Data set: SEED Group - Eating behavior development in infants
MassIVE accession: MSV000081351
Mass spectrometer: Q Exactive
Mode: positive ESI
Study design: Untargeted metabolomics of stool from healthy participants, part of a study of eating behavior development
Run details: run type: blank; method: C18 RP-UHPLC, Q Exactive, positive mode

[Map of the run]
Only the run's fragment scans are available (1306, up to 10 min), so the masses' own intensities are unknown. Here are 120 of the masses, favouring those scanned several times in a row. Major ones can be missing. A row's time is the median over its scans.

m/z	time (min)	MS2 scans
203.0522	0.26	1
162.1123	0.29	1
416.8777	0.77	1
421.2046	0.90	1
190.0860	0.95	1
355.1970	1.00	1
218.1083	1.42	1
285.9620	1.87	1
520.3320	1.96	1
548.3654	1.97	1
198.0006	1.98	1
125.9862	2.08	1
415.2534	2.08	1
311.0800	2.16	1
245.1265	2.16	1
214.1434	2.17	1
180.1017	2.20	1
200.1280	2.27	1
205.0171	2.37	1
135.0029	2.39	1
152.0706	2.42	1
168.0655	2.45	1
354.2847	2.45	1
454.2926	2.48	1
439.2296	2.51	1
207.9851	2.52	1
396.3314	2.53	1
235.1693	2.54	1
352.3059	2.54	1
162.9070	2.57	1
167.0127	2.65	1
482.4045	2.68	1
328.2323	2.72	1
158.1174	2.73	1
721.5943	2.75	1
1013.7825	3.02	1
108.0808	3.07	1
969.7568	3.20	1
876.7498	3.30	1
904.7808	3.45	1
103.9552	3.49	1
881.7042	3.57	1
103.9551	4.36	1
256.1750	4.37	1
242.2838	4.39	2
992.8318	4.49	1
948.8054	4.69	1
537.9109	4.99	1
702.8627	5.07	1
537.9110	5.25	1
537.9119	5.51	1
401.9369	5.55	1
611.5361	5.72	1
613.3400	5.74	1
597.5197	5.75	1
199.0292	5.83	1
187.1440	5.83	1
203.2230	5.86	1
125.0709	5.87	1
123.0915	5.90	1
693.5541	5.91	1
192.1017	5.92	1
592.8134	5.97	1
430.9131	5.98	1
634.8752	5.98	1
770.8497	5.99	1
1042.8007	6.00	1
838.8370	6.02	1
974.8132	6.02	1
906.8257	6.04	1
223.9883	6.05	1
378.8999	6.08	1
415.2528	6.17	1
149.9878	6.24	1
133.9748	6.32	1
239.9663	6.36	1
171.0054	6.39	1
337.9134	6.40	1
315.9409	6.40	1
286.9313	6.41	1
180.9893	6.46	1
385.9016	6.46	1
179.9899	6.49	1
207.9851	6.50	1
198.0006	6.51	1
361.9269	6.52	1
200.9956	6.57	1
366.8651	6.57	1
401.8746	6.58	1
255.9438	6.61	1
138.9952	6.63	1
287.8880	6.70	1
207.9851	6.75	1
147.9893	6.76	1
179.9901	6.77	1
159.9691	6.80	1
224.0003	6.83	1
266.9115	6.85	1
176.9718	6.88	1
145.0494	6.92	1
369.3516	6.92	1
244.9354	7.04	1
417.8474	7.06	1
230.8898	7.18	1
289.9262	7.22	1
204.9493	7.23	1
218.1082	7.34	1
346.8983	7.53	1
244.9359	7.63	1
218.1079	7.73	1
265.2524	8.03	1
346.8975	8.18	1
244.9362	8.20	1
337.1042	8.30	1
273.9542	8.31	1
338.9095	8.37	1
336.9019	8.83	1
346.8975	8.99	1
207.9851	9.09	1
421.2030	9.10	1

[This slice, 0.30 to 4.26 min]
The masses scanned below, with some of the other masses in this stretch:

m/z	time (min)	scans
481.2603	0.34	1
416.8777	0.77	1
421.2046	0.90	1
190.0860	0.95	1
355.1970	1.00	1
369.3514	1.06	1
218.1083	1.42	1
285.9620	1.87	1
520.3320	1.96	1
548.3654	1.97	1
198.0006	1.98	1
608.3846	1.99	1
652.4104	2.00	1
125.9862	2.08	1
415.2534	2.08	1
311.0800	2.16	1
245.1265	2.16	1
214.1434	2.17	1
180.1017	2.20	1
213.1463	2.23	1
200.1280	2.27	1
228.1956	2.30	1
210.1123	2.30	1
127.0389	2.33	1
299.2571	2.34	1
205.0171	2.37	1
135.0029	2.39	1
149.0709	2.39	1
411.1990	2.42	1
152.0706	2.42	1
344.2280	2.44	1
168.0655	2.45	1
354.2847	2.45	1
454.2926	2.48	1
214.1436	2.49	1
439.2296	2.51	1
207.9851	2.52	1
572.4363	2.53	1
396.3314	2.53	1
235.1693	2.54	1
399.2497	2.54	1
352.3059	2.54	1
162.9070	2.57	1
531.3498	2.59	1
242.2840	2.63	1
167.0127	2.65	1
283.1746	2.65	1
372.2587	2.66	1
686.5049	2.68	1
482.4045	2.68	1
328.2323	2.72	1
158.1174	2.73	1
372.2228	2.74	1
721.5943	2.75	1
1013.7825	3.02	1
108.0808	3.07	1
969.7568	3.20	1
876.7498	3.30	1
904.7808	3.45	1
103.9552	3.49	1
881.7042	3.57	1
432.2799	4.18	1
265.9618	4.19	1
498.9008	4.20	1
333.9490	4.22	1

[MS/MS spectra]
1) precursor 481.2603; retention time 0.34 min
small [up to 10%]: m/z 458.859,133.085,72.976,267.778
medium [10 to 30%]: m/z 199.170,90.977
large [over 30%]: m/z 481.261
The ion is C20H42NaO11+. This ion alone may not settle the call.

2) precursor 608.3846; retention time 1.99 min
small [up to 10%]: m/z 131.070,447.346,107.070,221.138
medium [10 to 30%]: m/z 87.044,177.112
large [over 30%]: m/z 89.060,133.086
Formula C26H54O14, ion [M+NH4]+. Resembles HO-PEG13-OH (OCCOCCOCCOCCOCCOCCOCCOCCOCCOCCOCCOCCOCCO) but not peak for peak; possibly an isomer.
Peak assignments:
  87.044: C4H7O2+
  89.060: C4H9O2+
  133.086: C6H13O3+
  177.112: C8H17O4+
  221.138: C10H21O5+

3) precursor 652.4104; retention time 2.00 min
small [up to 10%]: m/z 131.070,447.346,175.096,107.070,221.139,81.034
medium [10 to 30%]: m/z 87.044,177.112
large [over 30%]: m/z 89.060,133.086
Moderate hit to HO-PEG14-OH, OCCOCCOCCOCCOCCOCCOCCOCCOCCOCCOCCOCCOCCOCCO; C28H58O15 as [M+NH4]+. The formula is firmer than the structure.
Peak assignments:
  87.044: C4H7O2+
  89.060: C4H9O2+
  131.070: C6H11O3+
  133.086: C6H13O3+
  175.096: C8H15O4+
  177.112: C8H17O4+
  221.139: C10H21O5+

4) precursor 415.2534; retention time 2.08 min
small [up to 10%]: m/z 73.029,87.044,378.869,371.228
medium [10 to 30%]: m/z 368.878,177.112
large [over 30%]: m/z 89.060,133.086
Nonaethylene glycol, OCCOCCOCCOCCOCCOCCOCCOCCOCCO or a close isomer (C18H38O10, [M+H]+).
Peak assignments:
  73.029: C3H5O2+
  87.044: C4H7O2+
  89.060: C4H9O2+
  133.086: C6H13O3+
  177.112: C8H17O4+
Chance of each structure for C18H38O10 [M+H]+:
  45% Nonaethylene glycol, OCCOCCOCCOCCOCCOCCOCCOCCOCCO
  55% not listed

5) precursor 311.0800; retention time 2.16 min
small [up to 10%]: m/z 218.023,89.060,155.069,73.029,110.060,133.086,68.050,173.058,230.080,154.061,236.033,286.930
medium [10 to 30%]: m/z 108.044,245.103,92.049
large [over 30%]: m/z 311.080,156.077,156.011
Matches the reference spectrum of Sulfadimethoxine. Formula C12H14N4O4S, ion [M+H]+, structure c1(OC)nc(NS(=O)(=O)c2ccc(N)cc2)cc(OC)n1.
Peak assignments:
  92.049: C6H6N+
  108.044: C6H6NO+
  110.060: C6H8NO+
  154.061: C6H8N3O2+
  156.011: C6H6NO2S+
  156.077: C6H10N3O2+
  218.023: C6H8N3O4S+ loss of C6H7N
  245.103: C12H13N4O2+ loss of H2O2S
  311.080: precursor

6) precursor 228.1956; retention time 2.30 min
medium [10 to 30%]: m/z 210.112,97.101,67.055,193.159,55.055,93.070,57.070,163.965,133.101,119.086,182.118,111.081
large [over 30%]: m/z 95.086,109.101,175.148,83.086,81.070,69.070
The ion is C13H26NO2+. Likely class: Fatty Acyls.
Peak assignments:
  55.055: C4H7+
  57.070: C4H9+
  67.055: C5H7+
  69.070: C5H9+
  81.070: C6H9+
  83.086: C6H11+
  93.070: C7H9+
  95.086: C7H11+
  97.101: C7H13+
  109.101: C8H13+
  111.081: C7H11O+
  119.086: C9H11+
  133.101: C10H13+
  175.148: C13H19+ loss of 2 H2O + NH3
  193.159: C13H21O+ loss of H2O + NH3

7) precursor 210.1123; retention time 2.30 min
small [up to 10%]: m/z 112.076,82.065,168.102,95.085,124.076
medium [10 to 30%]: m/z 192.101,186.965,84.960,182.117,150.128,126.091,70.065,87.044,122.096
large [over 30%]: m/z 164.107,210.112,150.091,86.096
The ion is C11H16NO3+.
Peak assignments:
  70.065: C4H8N+
  82.065: C5H8N+
  86.096: C5H12N+
  87.044: C4H7O2+
  95.085: C7H11+
  112.076: C6H10NO+ loss of C5H6O2
  122.096: C8H12N+ loss of C3H4O3
  124.076: C7H10NO+ loss of C4H6O2
  126.091: C7H12NO+ loss of C4H4O2
  150.091: C9H12NO+ loss of C2H4O2
  164.107: C10H14NO+ loss of CH2O2
  168.102: C9H14NO2+ loss of C2H2O
  182.117: C10H16NO2+ loss of CO
  192.101: C11H14NO2+ loss of H2O
  210.112: precursor

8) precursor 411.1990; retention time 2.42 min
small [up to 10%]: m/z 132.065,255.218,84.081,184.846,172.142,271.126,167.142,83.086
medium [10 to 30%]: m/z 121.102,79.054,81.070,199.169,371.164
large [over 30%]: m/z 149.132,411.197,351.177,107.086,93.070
Ion C19H32NaO8+, likely [M+Na]+ of C19H32O8; structure open.
Peak assignments:
  79.054: C6H7+
  81.070: C6H9+
  83.086: C6H11+
  93.070: C7H9+
  107.086: C8H11+
  121.102: C9H13+
  149.132: C11H17+
  167.142: C11H19O+
  199.169: C12H23O2+
  351.177: C17H28NaO6+ loss of C2H4O2
  411.197: precursor

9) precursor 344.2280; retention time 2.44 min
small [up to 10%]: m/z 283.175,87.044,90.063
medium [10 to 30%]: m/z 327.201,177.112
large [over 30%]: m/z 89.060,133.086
Best structure, with high confidence: heptaethylene glycol, OCCOCCOCCOCCOCCOCCOCCO (C14H30O8, [M+NH4]+). Likely class: Organooxygen compounds.
Peak assignments:
  89.060: C4H9O2+
  133.086: C6H13O3+
  177.112: C8H17O4+
  327.201: C14H31O8+ loss of NH3
Chance of each structure for C14H30O8 [M+NH4]+:
  96% heptaethylene glycol, OCCOCCOCCOCCOCCOCCOCCO
  4% not listed

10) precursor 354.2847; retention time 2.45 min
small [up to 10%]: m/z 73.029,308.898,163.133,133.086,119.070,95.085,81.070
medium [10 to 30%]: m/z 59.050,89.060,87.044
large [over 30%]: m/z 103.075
Ion C17H40NO6+, likely [M+NH4]+ of C17H36O6; structure open.
Peak assignments:
  59.050: C3H7O+
  73.029: C3H5O2+
  87.044: C4H7O2+
  89.060: C4H9O2+
  103.075: C5H11O2+
  133.086: C6H13O3+
  163.133: C8H19O3+
Chance of each structure for C17H36O6 [M+NH4]+:
  33% CCCCOCCOCCOCOCCOCCOCCCC
  67% not listed

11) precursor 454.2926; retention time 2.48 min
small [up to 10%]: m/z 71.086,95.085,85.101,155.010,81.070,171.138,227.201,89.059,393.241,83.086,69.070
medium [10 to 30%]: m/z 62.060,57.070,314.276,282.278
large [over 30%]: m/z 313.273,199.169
lysophosphatidylethanolamine; LPE 16:0; C21H44NO7P; [M+H]+.
Peak assignments:
  57.070: C4H9+
  62.060: C2H8NO+
  71.086: C5H11+
  81.070: C6H9+
  85.101: C6H13+
  89.059: C4H9O2+
  95.085: C7H11+
  155.010: C3H8O5P+
  171.138: C10H19O2+
  199.169: C12H23O2+
  227.201: C14H27O2+
  282.278: C18H36NO+
  313.273: C19H37O3+

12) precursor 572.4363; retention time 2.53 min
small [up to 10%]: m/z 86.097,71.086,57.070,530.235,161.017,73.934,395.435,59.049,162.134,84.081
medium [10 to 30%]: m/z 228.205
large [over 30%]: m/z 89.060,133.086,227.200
Ion formula probably C28H62NO10+. This ion alone may not settle the call.
Peak assignments:
  57.070: C4H9+
  59.049: C3H7O+
  71.086: C5H11+
  84.081: C5H10N+
  86.097: C5H12N+
  89.060: C4H9O2+
  133.086: C6H13O3+
  227.200: C14H27O2+

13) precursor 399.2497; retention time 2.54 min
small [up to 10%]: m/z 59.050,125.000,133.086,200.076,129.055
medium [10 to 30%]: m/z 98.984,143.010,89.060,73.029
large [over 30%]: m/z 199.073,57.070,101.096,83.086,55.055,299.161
Tri(butoxyethyl)phosphate, CCCCOCCOP(=O)(OCCOCCCC)OCCOCCCC or a close isomer (C18H39O7P, [M+H]+). Likely class: Organic phosphoric acids and derivatives.
Peak assignments:
  55.055: C4H7+
  57.070: C4H9+
  59.050: C3H7O+
  73.029: C3H5O2+
  83.086: C6H11+
  89.060: C4H9O2+
  98.984: H4O4P+
  101.096: C6H13O+
  125.000: C2H6O4P+
  133.086: C6H13O3+
  143.010: C2H8O5P+
  199.073: C6H16O5P+
  299.161: C12H28O6P+
Chance of each structure for C18H39O7P [M+H]+:
  48% Tri(butoxyethyl)phosphate, CCCCOCCOP(=O)(OCCOCCCC)OCCOCCCC
  52% not listed

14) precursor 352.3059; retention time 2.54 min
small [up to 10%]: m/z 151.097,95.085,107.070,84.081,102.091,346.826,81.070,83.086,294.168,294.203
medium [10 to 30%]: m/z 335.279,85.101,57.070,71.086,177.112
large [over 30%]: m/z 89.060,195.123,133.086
Ion C18H42NO5+, likely [M+NH4]+ of C18H38O5; structure open.
Peak assignments:
  57.070: C4H9+
  71.086: C5H11+
  85.101: C6H13+
  95.085: C7H11+
  107.070: C4H11O3+
  151.097: C6H15O4+
  195.123: C8H19O5+
  335.279: C18H39O5+ loss of NH3
Chance of each structure for C18H38O5 [M+NH4]+:
  37% 2-[2-[2-(2-decoxyethoxy)ethoxy]ethoxy]ethanol, CCCCCCCCCCOCCOCCOCCOCCO
  5% 2-[2-[2-[2-(8-methylnonoxy)ethoxy]ethoxy]ethoxy]ethanol, CC(C)CCCCCCCOCCOCCOCCOCCO
  58% not listed

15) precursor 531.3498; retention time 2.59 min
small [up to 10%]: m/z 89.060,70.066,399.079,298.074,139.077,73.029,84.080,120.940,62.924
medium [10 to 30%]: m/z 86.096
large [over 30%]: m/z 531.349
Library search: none. No formula scored well. Small ions: 89.060 C4H9O2+, 86.096 C5H12N+, 84.080 C5H10N+, 73.029 C3H5O2+, 70.066 C4H8N+. Often a marker: 89.060 (polyethylene glycol unit), 86.096 (leucine or isoleucine immonium), 84.080 (lysine or pipecolate immonium); isomers are possible.

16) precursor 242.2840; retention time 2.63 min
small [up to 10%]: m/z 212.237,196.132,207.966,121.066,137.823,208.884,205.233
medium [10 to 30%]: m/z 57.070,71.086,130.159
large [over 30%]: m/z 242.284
The ion is C16H36N+. Likely class: Organonitrogen compounds.
Peak assignments:
  57.070: C4H9+
  71.086: C5H11+
  130.159: C8H20N+
  212.237: C14H30N+ loss of C2H6
  242.284: precursor

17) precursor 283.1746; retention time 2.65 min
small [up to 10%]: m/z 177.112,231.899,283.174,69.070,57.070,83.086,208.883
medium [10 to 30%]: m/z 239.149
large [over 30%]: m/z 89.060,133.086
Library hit: Hexaethylene glycol; C12H26O7; [M+H]+; OCCOCCOCCOCCOCCOCCO.
Peak assignments:
  89.060: C4H9O2+
  133.086: C6H13O3+
  177.112: C8H17O4+
  239.149: C10H23O6+ loss of C2H4O
  283.174: precursor

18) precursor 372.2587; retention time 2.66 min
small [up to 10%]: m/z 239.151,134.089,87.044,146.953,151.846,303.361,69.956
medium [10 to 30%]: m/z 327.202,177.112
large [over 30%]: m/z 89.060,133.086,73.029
Ion C16H38NO8+, likely [M+NH4]+ of C16H34O8; structure open. Likely class: Organooxygen compounds.
Peak assignments:
  73.029: C3H5O2+
  89.060: C4H9O2+
  133.086: C6H13O3+
  177.112: C8H17O4+
  327.202: C14H31O8+ loss of C2H7N

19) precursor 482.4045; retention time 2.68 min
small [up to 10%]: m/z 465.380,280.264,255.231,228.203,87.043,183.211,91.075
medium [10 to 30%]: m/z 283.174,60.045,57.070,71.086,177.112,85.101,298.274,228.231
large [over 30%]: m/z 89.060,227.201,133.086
The ion is C25H56NO7+.
Peak assignments:
  57.070: C4H9+
  71.086: C5H11+
  85.101: C6H13+
  227.201: C14H27O2+
  228.231: C14H30NO+
  283.174: C12H27O7+
  465.380: C25H53O7+ loss of NH3

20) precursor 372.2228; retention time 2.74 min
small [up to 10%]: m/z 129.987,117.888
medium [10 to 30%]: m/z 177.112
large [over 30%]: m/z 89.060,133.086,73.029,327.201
Ion C15H34NO9+, likely [M+NH4]+ of C15H30O9; structure open. Likely class: Carboxylic acids and derivatives.
Peak assignments:
  73.029: C3H5O2+
  89.060: C4H9O2+
  133.086: C6H13O3+
  177.112: C8H17O4+
  327.201: C14H31O8+ loss of CH3NO
Chance of each structure for C15H30O9 [M+NH4]+:
  22% O=COCCOCCOCCOCCOCCOCCOCCO (in silico)
  5% O=C(O)CCOCCOCCOCCOCCOCCOCCO
  73% not listed

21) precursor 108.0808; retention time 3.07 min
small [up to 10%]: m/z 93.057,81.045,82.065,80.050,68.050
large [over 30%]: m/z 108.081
Ion C7H10N+, likely [M+H]+ of C7H9N; structure open.
Peak assignments:
  68.050: C4H6N+ loss of C3H4
  80.050: C5H6N+ loss of C2H4
  82.065: C5H8N+ loss of C2H2
  93.057: C6H7N+•
  108.081: precursor

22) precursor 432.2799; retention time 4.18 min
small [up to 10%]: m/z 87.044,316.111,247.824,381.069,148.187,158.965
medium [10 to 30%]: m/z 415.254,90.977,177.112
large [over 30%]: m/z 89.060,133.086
Likely Nonaethylene glycol, OCCOCCOCCOCCOCCOCCOCCOCCOCCO (C18H38O10, [M+NH4]+). Likely class: Organooxygen compounds.
Peak assignments:
  87.044: C4H7O2+
  89.060: C4H9O2+
  133.086: C6H13O3+
  177.112: C8H17O4+
  415.254: C18H39O10+ loss of NH3
Chance of each structure for C18H38O10 [M+NH4]+:
  86% Nonaethylene glycol, OCCOCCOCCOCCOCCOCCOCCOCCOCCO
  14% not listed

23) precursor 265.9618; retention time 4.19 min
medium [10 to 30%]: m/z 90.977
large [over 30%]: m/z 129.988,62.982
Reads as inorganic or metal-containing ion.

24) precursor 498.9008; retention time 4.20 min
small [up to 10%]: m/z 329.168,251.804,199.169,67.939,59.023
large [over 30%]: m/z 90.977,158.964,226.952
Reads as salt cluster ion.

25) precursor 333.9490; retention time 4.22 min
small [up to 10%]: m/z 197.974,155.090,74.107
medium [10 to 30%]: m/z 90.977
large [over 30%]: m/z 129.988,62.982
Reads as inorganic or metal-containing ion.

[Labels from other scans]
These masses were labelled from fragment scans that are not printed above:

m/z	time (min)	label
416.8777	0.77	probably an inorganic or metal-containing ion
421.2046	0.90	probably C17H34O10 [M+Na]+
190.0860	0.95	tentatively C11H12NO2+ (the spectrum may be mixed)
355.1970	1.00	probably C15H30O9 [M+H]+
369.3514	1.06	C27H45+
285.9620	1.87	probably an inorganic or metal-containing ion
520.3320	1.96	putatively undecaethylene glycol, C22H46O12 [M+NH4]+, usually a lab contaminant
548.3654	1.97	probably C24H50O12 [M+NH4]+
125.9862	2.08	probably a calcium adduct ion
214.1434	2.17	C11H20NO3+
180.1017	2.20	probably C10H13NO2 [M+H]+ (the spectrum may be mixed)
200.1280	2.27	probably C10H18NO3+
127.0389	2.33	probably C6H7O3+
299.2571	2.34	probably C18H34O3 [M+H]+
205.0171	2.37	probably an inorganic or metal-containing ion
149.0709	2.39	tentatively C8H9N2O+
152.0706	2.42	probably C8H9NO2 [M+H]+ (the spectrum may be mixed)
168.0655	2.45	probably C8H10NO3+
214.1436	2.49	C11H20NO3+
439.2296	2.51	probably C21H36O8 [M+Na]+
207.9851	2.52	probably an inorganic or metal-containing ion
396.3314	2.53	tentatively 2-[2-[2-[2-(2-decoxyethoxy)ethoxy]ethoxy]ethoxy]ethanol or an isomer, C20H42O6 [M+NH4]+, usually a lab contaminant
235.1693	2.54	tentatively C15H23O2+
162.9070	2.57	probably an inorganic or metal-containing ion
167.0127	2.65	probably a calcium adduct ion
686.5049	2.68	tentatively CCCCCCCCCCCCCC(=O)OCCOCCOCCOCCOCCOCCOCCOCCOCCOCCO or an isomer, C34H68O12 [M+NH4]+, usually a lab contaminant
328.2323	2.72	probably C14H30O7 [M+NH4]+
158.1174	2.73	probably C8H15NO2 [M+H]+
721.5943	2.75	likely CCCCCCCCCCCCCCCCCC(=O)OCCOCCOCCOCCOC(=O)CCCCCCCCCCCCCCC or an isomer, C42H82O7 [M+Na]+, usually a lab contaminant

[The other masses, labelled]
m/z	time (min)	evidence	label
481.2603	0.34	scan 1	probably C20H42NaO11+
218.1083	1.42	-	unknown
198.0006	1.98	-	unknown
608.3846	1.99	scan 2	tentatively HO-PEG13-OH or an isomer, C26H54O14 [M+NH4]+, usually a lab contaminant
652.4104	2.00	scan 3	tentatively HO-PEG14-OH or an isomer, C28H58O15 [M+NH4]+, usually a lab contaminant
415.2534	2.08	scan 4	Nonaethylene glycol or an isomer, C18H38O10 [M+H]+, usually a lab contaminant
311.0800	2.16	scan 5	putatively Sulfadimethoxine, C12H14N4O4S [M+H]+, often an added standard
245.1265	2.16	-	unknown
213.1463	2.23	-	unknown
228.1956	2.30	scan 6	C13H26NO2+
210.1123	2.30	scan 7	C11H16NO3+
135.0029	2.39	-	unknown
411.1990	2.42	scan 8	probably C19H32O8 [M+Na]+
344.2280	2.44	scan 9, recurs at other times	heptaethylene glycol, C14H30O8 [M+NH4]+, usually a lab contaminant (perhaps background, or a peak's tail)
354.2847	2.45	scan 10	probably C17H36O6 [M+NH4]+
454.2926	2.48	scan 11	LPE 16:0, C21H44NO7P [M+H]+
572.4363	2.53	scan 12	tentatively C28H62NO10+
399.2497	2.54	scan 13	Tri(butoxyethyl)phosphate or an isomer, C18H39O7P [M+H]+, usually a lab contaminant
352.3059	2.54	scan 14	probably C18H38O5 [M+NH4]+
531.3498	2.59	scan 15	unknown
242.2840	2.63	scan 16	C16H36N+
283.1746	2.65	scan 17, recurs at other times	putatively Hexaethylene glycol, C12H26O7 [M+H]+, usually a lab contaminant (perhaps background, or a peak's tail)
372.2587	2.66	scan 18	probably C16H34O8 [M+NH4]+
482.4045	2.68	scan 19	C25H56NO7+
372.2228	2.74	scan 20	probably C15H30O9 [M+NH4]+
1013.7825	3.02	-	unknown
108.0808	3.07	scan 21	probably C7H9N [M+H]+
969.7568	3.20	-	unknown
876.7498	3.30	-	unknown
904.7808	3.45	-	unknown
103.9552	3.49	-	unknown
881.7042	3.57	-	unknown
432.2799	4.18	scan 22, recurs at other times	likely Nonaethylene glycol, C18H38O10 [M+NH4]+, usually a lab contaminant (perhaps background, or a peak's tail)
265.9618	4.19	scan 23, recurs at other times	probably an inorganic or metal-containing ion (perhaps background, or a peak's tail)
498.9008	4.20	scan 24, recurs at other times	probably a salt cluster ion (perhaps background, or a peak's tail)
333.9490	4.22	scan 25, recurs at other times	probably an inorganic or metal-containing ion (perhaps background, or a peak's tail)